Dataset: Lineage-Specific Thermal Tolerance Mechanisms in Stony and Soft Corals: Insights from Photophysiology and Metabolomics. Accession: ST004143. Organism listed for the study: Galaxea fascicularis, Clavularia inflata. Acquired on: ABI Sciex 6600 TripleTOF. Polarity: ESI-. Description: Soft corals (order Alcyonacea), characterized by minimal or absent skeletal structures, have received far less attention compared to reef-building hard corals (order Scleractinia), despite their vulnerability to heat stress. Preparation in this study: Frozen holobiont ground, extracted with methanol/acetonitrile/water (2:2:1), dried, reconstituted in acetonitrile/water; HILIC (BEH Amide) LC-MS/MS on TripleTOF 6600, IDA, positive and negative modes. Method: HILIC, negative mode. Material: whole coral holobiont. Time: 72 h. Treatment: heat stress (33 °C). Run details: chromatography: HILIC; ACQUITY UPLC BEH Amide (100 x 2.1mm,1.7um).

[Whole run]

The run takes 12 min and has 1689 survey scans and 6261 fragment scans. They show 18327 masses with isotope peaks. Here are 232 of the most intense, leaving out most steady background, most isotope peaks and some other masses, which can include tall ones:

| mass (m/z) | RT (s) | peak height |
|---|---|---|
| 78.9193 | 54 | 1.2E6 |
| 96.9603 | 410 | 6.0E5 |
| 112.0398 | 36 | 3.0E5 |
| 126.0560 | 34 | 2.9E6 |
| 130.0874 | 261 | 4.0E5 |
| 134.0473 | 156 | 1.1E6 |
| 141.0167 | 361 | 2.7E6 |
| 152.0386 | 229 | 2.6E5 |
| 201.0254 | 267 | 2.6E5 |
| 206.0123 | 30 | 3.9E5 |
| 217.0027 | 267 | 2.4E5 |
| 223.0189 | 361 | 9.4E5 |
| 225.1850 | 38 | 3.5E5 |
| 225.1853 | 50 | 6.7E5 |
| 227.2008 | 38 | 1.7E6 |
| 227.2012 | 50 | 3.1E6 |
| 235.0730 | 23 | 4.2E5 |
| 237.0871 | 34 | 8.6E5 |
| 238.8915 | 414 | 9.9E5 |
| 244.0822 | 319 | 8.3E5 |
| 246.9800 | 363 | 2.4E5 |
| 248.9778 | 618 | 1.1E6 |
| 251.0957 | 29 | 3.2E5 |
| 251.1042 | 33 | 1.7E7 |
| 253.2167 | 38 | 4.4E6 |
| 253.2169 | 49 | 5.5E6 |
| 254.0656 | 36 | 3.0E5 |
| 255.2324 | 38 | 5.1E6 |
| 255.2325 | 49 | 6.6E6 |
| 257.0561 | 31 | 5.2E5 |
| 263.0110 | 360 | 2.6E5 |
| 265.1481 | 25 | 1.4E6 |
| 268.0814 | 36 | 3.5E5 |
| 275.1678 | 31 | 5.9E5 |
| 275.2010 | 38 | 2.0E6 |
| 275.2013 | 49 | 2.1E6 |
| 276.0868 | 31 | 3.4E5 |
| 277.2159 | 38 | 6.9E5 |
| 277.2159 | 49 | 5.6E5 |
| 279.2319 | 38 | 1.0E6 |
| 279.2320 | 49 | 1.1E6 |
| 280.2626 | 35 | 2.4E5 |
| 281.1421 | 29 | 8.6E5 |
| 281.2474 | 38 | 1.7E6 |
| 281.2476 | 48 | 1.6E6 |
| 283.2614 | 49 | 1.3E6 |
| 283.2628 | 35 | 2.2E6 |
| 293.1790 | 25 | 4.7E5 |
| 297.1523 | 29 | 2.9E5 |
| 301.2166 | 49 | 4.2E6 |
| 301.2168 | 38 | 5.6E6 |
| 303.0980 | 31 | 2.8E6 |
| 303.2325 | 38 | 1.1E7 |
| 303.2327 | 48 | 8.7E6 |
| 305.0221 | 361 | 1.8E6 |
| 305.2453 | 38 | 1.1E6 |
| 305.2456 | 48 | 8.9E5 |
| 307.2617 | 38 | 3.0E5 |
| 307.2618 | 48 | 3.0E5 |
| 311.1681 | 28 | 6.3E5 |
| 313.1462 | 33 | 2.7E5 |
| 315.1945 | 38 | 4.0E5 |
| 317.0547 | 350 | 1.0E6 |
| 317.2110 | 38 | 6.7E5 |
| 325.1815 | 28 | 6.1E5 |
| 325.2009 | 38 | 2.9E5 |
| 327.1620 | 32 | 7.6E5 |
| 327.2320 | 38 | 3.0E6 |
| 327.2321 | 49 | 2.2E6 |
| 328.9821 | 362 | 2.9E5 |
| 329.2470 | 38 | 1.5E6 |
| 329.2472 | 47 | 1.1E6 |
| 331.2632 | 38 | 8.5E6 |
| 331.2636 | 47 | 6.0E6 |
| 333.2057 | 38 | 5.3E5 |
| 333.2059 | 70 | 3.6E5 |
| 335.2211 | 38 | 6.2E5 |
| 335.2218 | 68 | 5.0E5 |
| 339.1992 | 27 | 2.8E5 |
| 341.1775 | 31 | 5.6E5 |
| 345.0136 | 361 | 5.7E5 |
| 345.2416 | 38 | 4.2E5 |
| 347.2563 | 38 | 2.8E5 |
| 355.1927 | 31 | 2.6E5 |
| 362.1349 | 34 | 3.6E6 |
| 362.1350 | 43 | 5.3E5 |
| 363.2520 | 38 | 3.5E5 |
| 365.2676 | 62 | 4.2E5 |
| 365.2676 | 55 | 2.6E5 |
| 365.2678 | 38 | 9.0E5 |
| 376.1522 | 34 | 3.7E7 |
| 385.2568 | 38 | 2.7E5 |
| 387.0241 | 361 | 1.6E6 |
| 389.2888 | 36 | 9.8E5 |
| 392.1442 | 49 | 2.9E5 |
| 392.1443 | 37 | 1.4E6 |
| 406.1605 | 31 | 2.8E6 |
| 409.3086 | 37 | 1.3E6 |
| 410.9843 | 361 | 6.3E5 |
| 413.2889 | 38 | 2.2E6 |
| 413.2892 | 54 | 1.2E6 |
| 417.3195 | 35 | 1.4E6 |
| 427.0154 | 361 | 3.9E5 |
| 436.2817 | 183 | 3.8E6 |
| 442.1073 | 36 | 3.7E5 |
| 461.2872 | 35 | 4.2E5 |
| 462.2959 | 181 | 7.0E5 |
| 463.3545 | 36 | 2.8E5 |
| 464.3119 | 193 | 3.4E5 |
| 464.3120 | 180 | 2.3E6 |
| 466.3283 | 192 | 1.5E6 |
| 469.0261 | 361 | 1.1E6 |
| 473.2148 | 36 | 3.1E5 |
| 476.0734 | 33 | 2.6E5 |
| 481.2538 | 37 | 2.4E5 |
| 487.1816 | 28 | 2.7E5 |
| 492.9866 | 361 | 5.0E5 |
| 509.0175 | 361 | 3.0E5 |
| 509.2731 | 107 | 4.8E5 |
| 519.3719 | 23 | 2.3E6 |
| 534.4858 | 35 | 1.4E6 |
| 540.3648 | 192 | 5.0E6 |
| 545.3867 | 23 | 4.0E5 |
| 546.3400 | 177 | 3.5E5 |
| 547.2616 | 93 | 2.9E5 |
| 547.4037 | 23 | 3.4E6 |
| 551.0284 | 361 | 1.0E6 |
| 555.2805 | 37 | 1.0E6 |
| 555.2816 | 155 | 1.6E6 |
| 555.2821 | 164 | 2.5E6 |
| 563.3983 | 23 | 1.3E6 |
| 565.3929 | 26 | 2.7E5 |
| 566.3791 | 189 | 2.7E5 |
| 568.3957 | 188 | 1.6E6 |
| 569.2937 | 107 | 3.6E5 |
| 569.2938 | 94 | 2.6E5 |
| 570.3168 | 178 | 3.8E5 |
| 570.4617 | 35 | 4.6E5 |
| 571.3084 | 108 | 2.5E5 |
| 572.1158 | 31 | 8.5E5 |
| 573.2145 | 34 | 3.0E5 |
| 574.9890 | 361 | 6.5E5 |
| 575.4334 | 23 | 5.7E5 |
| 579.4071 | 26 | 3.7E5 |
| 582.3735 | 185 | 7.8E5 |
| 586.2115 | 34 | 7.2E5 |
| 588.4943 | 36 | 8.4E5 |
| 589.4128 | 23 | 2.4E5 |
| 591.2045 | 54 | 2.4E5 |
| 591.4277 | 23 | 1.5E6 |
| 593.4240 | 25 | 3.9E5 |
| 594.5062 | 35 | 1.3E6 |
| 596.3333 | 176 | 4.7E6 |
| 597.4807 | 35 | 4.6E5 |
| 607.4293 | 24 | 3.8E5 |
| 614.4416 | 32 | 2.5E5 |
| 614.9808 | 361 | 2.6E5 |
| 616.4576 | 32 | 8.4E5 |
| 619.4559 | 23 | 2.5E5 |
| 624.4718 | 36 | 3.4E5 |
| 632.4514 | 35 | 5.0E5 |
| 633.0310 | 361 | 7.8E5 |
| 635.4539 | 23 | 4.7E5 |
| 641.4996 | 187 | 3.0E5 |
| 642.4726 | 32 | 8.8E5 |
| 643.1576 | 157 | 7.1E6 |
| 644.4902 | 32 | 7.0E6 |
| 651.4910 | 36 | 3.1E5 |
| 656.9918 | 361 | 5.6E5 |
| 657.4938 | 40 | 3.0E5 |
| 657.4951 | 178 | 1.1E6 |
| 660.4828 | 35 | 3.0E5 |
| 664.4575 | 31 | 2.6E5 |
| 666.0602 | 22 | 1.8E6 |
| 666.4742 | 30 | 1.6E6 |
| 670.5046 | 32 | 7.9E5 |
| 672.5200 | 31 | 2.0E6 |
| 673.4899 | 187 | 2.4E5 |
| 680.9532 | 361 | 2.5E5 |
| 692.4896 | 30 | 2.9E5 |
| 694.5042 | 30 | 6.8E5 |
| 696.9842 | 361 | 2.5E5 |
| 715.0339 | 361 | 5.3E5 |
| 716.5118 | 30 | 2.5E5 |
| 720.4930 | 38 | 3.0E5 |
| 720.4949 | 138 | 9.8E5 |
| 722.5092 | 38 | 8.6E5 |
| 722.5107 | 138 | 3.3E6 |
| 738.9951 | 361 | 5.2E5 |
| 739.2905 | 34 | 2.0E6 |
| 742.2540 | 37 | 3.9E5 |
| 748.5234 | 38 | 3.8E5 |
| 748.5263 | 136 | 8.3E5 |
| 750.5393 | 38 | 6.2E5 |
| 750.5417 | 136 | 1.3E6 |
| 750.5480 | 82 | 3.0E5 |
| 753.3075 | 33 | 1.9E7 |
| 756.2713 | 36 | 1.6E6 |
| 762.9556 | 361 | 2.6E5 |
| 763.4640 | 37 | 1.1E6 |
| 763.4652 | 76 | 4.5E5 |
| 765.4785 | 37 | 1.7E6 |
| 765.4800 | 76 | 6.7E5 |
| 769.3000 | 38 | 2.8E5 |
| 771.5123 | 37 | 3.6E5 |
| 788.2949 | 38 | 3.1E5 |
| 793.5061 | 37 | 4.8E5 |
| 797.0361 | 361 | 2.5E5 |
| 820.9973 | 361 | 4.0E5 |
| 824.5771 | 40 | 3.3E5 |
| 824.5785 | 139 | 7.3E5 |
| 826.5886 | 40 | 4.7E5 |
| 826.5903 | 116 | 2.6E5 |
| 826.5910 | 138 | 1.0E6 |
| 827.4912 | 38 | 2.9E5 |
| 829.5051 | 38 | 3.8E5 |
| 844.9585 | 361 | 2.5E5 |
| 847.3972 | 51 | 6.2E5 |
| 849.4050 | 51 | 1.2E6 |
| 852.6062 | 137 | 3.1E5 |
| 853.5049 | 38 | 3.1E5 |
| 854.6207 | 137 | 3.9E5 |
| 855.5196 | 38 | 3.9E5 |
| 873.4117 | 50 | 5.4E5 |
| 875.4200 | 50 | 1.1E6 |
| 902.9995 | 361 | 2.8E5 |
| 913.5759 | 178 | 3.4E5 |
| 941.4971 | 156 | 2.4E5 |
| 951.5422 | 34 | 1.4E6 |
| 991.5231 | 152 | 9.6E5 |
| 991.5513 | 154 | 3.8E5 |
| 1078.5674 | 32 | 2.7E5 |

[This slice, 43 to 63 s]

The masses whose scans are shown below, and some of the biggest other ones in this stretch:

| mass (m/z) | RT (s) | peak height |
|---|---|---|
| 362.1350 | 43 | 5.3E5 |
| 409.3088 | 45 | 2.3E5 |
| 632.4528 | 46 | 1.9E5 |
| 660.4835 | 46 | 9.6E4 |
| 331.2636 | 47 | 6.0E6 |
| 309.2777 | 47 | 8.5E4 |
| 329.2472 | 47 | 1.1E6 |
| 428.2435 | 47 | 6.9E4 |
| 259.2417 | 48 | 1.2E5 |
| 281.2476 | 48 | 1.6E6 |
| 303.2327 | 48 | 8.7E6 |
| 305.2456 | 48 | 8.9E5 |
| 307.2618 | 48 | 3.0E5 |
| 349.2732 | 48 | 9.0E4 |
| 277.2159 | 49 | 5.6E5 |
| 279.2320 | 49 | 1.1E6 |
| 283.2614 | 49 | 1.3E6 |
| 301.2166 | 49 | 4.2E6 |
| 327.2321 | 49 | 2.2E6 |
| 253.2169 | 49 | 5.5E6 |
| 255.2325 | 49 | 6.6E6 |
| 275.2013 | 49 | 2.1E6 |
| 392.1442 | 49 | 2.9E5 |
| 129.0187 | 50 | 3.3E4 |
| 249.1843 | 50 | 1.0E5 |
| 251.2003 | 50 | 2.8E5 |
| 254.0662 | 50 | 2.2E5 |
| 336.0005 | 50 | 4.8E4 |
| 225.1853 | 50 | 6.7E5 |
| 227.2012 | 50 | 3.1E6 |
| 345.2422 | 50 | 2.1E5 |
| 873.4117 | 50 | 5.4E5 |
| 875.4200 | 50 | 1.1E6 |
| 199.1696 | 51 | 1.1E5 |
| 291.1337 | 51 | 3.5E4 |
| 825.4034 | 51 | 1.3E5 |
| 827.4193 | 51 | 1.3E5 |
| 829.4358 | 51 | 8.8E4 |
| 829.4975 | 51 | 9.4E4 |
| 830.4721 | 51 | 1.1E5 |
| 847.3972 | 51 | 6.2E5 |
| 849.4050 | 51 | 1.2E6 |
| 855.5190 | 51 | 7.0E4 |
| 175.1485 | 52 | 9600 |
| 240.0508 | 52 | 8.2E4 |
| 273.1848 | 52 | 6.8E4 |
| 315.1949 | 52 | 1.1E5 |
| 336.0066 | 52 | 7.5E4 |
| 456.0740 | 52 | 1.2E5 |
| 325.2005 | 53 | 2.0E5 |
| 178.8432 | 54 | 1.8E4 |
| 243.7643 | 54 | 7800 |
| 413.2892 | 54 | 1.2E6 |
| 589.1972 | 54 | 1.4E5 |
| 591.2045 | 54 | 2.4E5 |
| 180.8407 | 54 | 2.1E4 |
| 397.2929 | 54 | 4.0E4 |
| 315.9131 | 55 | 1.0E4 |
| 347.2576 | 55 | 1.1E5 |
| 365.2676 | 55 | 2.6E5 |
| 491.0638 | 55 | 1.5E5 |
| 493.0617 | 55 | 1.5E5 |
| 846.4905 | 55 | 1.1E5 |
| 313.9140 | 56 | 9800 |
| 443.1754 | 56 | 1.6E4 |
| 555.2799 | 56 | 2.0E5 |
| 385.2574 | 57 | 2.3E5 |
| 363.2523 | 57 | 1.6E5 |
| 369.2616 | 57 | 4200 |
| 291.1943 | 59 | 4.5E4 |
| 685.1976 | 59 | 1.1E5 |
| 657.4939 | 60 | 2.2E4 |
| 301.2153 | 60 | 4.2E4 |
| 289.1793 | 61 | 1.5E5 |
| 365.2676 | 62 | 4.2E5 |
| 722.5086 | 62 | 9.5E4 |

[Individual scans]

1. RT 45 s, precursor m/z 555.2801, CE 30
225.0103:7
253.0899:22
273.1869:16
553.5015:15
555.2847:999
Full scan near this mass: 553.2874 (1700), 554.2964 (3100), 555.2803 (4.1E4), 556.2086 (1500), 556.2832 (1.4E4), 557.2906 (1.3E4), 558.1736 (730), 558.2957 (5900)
Tentative composition C25H47O11S-. This scan alone may not settle the call.
Peaks:
253.0899 C13H17O3S-
273.1869 C18H25O2-
555.2847 C25H47O11S- precursor

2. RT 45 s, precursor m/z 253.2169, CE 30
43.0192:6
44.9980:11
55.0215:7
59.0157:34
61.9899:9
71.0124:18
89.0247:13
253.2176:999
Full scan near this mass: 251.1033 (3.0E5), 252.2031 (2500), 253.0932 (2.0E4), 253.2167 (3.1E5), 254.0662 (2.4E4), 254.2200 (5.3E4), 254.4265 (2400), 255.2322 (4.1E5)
The ion is C16H29O2-. This scan alone may not settle the call.

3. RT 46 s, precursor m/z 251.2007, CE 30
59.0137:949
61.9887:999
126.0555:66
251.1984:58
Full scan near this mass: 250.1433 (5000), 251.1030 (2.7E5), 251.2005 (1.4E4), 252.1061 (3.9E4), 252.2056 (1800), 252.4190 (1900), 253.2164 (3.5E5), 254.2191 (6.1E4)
Tentative composition C16H27O2-. This scan alone may not settle the call. Some main peaks are unassigned, so the spectrum may be mixed. The spectrum may be mixed.

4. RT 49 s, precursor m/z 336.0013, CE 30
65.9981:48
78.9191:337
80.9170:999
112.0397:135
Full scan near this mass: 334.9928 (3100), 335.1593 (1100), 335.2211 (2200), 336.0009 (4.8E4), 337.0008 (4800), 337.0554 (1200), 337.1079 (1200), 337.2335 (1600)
Likely inorganic or metal-containing ion.

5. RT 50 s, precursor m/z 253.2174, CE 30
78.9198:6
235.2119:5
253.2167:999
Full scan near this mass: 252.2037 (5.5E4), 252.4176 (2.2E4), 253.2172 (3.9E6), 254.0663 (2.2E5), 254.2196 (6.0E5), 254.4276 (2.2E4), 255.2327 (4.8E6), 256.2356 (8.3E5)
Tentative composition C16H29O2-. This scan alone may not settle the call.

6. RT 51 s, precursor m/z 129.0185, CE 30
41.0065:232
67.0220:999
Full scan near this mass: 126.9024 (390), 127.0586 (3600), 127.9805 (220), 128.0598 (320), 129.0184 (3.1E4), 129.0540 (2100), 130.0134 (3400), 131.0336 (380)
The ion is C5H5O4-. This scan alone may not settle the call. Some main peaks are unassigned, so the spectrum may be mixed.

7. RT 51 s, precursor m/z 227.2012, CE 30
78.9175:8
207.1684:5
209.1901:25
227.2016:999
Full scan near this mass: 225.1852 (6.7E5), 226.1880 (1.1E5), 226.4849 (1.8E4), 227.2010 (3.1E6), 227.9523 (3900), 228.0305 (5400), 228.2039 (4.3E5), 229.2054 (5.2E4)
C14H27O2-; most likely C14H28O2 as [M-H]-. No structure assigned. Likely class: Fatty Acyls.
Peaks:
209.1901 C14H25O- loss of H2O
227.2016 C14H27O2- precursor

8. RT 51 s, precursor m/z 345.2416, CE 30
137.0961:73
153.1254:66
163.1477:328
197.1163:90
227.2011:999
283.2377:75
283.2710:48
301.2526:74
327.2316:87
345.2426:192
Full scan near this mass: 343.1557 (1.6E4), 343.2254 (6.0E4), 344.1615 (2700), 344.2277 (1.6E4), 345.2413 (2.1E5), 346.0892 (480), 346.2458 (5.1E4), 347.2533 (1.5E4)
Tentative composition C22H33O3-. This scan alone may not settle the call.
Peaks:
137.0961 C9H13O-
227.2011 C14H27O2-
301.2526 C21H33O- loss of CO2
327.2316 C22H31O2- loss of H2O
345.2426 C22H33O3- precursor

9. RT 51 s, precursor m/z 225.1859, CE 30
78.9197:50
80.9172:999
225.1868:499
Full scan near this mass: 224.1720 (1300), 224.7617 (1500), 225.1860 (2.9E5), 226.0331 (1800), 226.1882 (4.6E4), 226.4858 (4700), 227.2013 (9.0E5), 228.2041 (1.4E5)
Tentative composition C14H25O2-. This scan alone may not settle the call. Some main peaks are unassigned, so the spectrum may be mixed.

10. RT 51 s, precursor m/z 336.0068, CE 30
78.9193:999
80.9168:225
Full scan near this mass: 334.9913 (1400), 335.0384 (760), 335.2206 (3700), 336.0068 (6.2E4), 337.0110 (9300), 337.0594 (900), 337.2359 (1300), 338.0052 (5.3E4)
Likely inorganic or metal-containing ion.

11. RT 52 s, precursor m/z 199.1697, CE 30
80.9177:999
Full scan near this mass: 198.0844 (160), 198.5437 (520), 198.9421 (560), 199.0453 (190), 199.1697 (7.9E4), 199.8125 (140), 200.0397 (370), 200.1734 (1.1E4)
Tentative composition C12H23O2-. This scan alone may not settle the call. Some main peaks are unassigned, so the spectrum may be mixed.

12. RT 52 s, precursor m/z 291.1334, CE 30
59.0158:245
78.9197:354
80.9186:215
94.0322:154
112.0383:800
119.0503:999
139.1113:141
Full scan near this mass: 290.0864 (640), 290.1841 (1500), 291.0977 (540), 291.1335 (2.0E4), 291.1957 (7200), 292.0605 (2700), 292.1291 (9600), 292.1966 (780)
Tentative composition C15H19N2O4-. Some main peaks are unassigned, so the spectrum may be mixed.

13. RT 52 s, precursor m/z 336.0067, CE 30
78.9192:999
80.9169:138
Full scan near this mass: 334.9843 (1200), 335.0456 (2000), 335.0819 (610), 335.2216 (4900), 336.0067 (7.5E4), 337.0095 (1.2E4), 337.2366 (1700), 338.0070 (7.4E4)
Likely inorganic or metal-containing ion. This scan alone may not settle the call.

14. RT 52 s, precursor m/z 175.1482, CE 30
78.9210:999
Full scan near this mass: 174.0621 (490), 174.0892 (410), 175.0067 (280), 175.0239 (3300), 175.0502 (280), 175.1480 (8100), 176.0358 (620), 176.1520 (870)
Tentative composition C13H19-. May be an in-source fragment. Some main peaks are unassigned, so the spectrum may be mixed.

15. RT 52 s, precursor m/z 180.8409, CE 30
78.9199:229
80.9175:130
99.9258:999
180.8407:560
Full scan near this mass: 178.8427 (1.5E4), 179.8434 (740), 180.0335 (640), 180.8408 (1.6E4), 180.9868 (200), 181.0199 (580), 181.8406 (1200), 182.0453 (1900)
Likely inorganic or metal-containing ion.

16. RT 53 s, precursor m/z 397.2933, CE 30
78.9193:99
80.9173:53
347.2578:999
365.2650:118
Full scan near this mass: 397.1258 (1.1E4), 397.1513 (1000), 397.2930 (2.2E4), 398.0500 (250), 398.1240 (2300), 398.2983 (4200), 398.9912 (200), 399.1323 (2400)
Tentative formulas, best first: C23H41O5-, score 0.24.

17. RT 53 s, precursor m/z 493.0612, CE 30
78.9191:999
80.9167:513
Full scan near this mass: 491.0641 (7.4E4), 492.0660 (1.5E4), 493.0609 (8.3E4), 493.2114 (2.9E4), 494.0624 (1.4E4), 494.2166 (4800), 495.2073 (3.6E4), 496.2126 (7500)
Likely inorganic or metal-containing ion.

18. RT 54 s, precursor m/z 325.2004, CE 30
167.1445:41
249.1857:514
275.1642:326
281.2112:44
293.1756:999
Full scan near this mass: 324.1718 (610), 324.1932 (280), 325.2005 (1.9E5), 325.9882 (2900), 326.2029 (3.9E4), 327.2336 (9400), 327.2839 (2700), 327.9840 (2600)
The ion is C18H29O5-.
Peaks:
167.1445 C11H19O-
249.1857 C16H25O2- loss of C2H4O3
275.1642 C17H23O3-
281.2112 C17H29O3- loss of CO2
293.1756 C17H25O4- loss of CH4O

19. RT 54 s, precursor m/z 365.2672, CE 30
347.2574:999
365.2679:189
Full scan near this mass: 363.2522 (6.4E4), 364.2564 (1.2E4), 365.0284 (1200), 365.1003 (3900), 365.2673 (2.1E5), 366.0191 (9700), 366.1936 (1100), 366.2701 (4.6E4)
C22H37O4-; most likely C22H38O4 as [M-H]-. No structure assigned. Likely class: Fatty Acyls.
Peaks:
347.2574 C22H35O3- loss of H2O
365.2679 C22H37O4- precursor

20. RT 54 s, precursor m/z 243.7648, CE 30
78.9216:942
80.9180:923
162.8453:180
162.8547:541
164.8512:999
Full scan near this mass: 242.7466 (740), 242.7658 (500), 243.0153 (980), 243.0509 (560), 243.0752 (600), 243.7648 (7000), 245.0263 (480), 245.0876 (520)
Likely inorganic or metal-containing ion.

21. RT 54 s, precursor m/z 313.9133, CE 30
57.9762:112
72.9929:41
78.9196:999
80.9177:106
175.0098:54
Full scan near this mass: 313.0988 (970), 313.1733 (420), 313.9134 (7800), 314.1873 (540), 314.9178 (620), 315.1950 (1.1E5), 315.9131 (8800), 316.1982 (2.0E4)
Tentative formulas, best first: C7H9BrNO4S2-, score 0.10.

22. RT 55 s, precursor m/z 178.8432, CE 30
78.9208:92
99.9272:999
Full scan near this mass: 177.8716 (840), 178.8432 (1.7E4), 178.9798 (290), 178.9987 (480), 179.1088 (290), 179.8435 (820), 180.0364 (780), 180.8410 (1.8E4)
Likely inorganic or metal-containing ion.

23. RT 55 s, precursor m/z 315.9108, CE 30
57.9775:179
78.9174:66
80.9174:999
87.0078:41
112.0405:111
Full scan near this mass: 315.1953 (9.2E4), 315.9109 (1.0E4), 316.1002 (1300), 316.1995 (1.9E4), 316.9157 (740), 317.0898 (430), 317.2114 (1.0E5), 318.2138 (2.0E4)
Likely inorganic or metal-containing ion. The spectrum may be mixed.

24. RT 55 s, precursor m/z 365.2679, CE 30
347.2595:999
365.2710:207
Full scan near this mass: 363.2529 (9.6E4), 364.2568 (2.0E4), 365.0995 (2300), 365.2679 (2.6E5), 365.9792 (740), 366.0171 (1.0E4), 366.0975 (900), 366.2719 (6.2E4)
C22H37O4-; most likely C22H38O4 as [M-H]-. No structure assigned. Likely class: Fatty Acyls.
Peaks:
347.2595 C22H35O3- loss of H2O
365.2710 C22H37O4- precursor

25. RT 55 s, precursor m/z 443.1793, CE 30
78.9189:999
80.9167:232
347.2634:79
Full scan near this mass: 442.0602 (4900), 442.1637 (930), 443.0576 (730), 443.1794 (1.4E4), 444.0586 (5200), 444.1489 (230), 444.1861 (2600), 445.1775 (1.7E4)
Tentative composition C22H36BrO4-.
Peaks:
78.9189 Br-

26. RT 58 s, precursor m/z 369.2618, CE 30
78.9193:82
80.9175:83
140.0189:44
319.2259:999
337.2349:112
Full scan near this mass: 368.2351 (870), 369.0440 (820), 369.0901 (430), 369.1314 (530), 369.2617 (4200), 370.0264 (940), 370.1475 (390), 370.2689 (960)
Tentative formulas, best first: C21H37O5-, score 0.37. Mass differences fit CH4O to 337.2349.

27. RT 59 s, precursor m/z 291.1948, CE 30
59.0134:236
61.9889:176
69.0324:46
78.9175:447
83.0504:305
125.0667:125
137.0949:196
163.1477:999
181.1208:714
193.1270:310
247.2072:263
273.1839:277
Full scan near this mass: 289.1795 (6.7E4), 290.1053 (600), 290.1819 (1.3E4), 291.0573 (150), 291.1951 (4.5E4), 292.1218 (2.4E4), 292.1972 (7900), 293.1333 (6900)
Tentative composition C18H27O3-.

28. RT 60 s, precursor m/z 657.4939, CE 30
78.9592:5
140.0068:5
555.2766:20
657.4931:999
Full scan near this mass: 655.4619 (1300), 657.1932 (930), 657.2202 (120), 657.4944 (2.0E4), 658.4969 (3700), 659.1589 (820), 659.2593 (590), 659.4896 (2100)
Tentative composition C36H70N2O6P-.

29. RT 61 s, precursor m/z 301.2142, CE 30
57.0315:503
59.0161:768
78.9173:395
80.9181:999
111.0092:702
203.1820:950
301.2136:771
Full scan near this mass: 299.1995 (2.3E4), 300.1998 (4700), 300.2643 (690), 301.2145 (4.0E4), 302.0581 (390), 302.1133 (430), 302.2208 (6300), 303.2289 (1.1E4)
Tentative composition C18H30NaO2-. Another ion of the same compound would help confirm this. Some main peaks are unassigned, so the spectrum may be mixed.

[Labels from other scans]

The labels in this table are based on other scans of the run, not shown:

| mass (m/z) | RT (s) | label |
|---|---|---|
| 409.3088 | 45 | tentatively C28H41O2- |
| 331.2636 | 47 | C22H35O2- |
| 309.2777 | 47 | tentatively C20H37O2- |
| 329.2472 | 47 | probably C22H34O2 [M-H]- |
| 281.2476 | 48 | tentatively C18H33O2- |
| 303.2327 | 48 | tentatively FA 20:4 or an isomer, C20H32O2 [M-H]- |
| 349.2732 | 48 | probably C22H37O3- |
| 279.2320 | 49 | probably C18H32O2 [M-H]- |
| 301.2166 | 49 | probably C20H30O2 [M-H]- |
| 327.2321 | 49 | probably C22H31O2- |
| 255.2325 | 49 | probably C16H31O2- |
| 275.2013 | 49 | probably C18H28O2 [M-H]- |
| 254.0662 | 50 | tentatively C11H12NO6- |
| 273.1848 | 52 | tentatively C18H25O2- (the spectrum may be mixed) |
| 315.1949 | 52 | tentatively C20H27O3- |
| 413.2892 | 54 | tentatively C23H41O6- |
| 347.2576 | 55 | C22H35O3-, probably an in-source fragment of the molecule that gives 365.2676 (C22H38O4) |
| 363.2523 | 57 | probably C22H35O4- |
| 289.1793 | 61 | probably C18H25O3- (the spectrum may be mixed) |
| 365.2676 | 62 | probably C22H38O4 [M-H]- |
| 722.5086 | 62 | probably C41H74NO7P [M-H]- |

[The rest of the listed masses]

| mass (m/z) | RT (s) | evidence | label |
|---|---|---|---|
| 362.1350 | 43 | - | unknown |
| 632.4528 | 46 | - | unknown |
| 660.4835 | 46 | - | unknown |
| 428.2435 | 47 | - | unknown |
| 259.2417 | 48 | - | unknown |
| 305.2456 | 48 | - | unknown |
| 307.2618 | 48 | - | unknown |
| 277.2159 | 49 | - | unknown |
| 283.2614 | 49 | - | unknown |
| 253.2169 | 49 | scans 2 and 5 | probably C16H29O2- |
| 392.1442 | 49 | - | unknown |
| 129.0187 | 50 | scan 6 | probably C5H5O4- (the spectrum may be mixed) |
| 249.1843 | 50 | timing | probably [M+Na-2H]- of the molecule that gives 227.2012 (C14H28O2) |
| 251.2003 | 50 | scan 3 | tentatively C16H27O2- (the spectrum may be mixed) |
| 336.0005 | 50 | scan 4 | probably an inorganic or metal-containing ion |
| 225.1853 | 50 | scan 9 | tentatively C14H25O2- (the spectrum may be mixed) |
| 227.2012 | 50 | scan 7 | probably C14H28O2 [M-H]- |
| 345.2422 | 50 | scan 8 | tentatively C22H33O3- |
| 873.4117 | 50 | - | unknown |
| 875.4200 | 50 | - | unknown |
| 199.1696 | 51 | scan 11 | tentatively C12H23O2- (the spectrum may be mixed) |
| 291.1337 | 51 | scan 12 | tentatively C15H19N2O4- (the spectrum may be mixed) |
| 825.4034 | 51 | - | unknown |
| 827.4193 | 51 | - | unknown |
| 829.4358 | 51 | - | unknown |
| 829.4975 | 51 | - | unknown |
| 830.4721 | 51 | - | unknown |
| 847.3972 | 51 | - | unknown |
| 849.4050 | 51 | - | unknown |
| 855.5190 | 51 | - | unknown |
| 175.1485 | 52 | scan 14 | tentatively C13H19- (the spectrum may be mixed) |
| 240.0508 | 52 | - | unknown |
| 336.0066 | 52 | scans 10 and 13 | probably an inorganic or metal-containing ion |
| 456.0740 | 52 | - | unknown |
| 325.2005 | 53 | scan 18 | C18H29O5- |
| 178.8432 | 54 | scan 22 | probably an inorganic or metal-containing ion |
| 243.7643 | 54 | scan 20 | probably an inorganic or metal-containing ion |
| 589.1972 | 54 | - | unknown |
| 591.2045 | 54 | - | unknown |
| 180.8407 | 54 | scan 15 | probably an inorganic or metal-containing ion |
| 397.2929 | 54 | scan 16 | unknown |
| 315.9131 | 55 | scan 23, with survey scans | probably an isotope peak of 313.9140 |
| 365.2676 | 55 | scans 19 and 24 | probably C22H38O4 [M-H]- |
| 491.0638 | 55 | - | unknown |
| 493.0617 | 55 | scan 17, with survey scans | probably an isotope peak of 491.0638 |
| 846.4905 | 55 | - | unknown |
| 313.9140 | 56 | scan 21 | unknown |
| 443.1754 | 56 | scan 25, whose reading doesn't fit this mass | unknown |
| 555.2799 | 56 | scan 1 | tentatively C25H47O11S- |
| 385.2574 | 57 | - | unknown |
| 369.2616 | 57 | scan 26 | unknown |
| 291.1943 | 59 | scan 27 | tentatively C18H27O3- |
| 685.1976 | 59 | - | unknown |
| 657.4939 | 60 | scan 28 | tentatively C36H70N2O6P- |
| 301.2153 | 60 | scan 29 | tentatively C18H30NaO2- (the spectrum may be mixed) |

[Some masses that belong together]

- At 50 s, 2 masses probably come from one molecule, C14H28O2: 227.2012 [M-H]- and 249.1843 [M+Na-2H]-.
- At 55 s, 2 masses probably come from one molecule, C22H38O4: 365.2676 [M-H]- and 347.2576 fragment.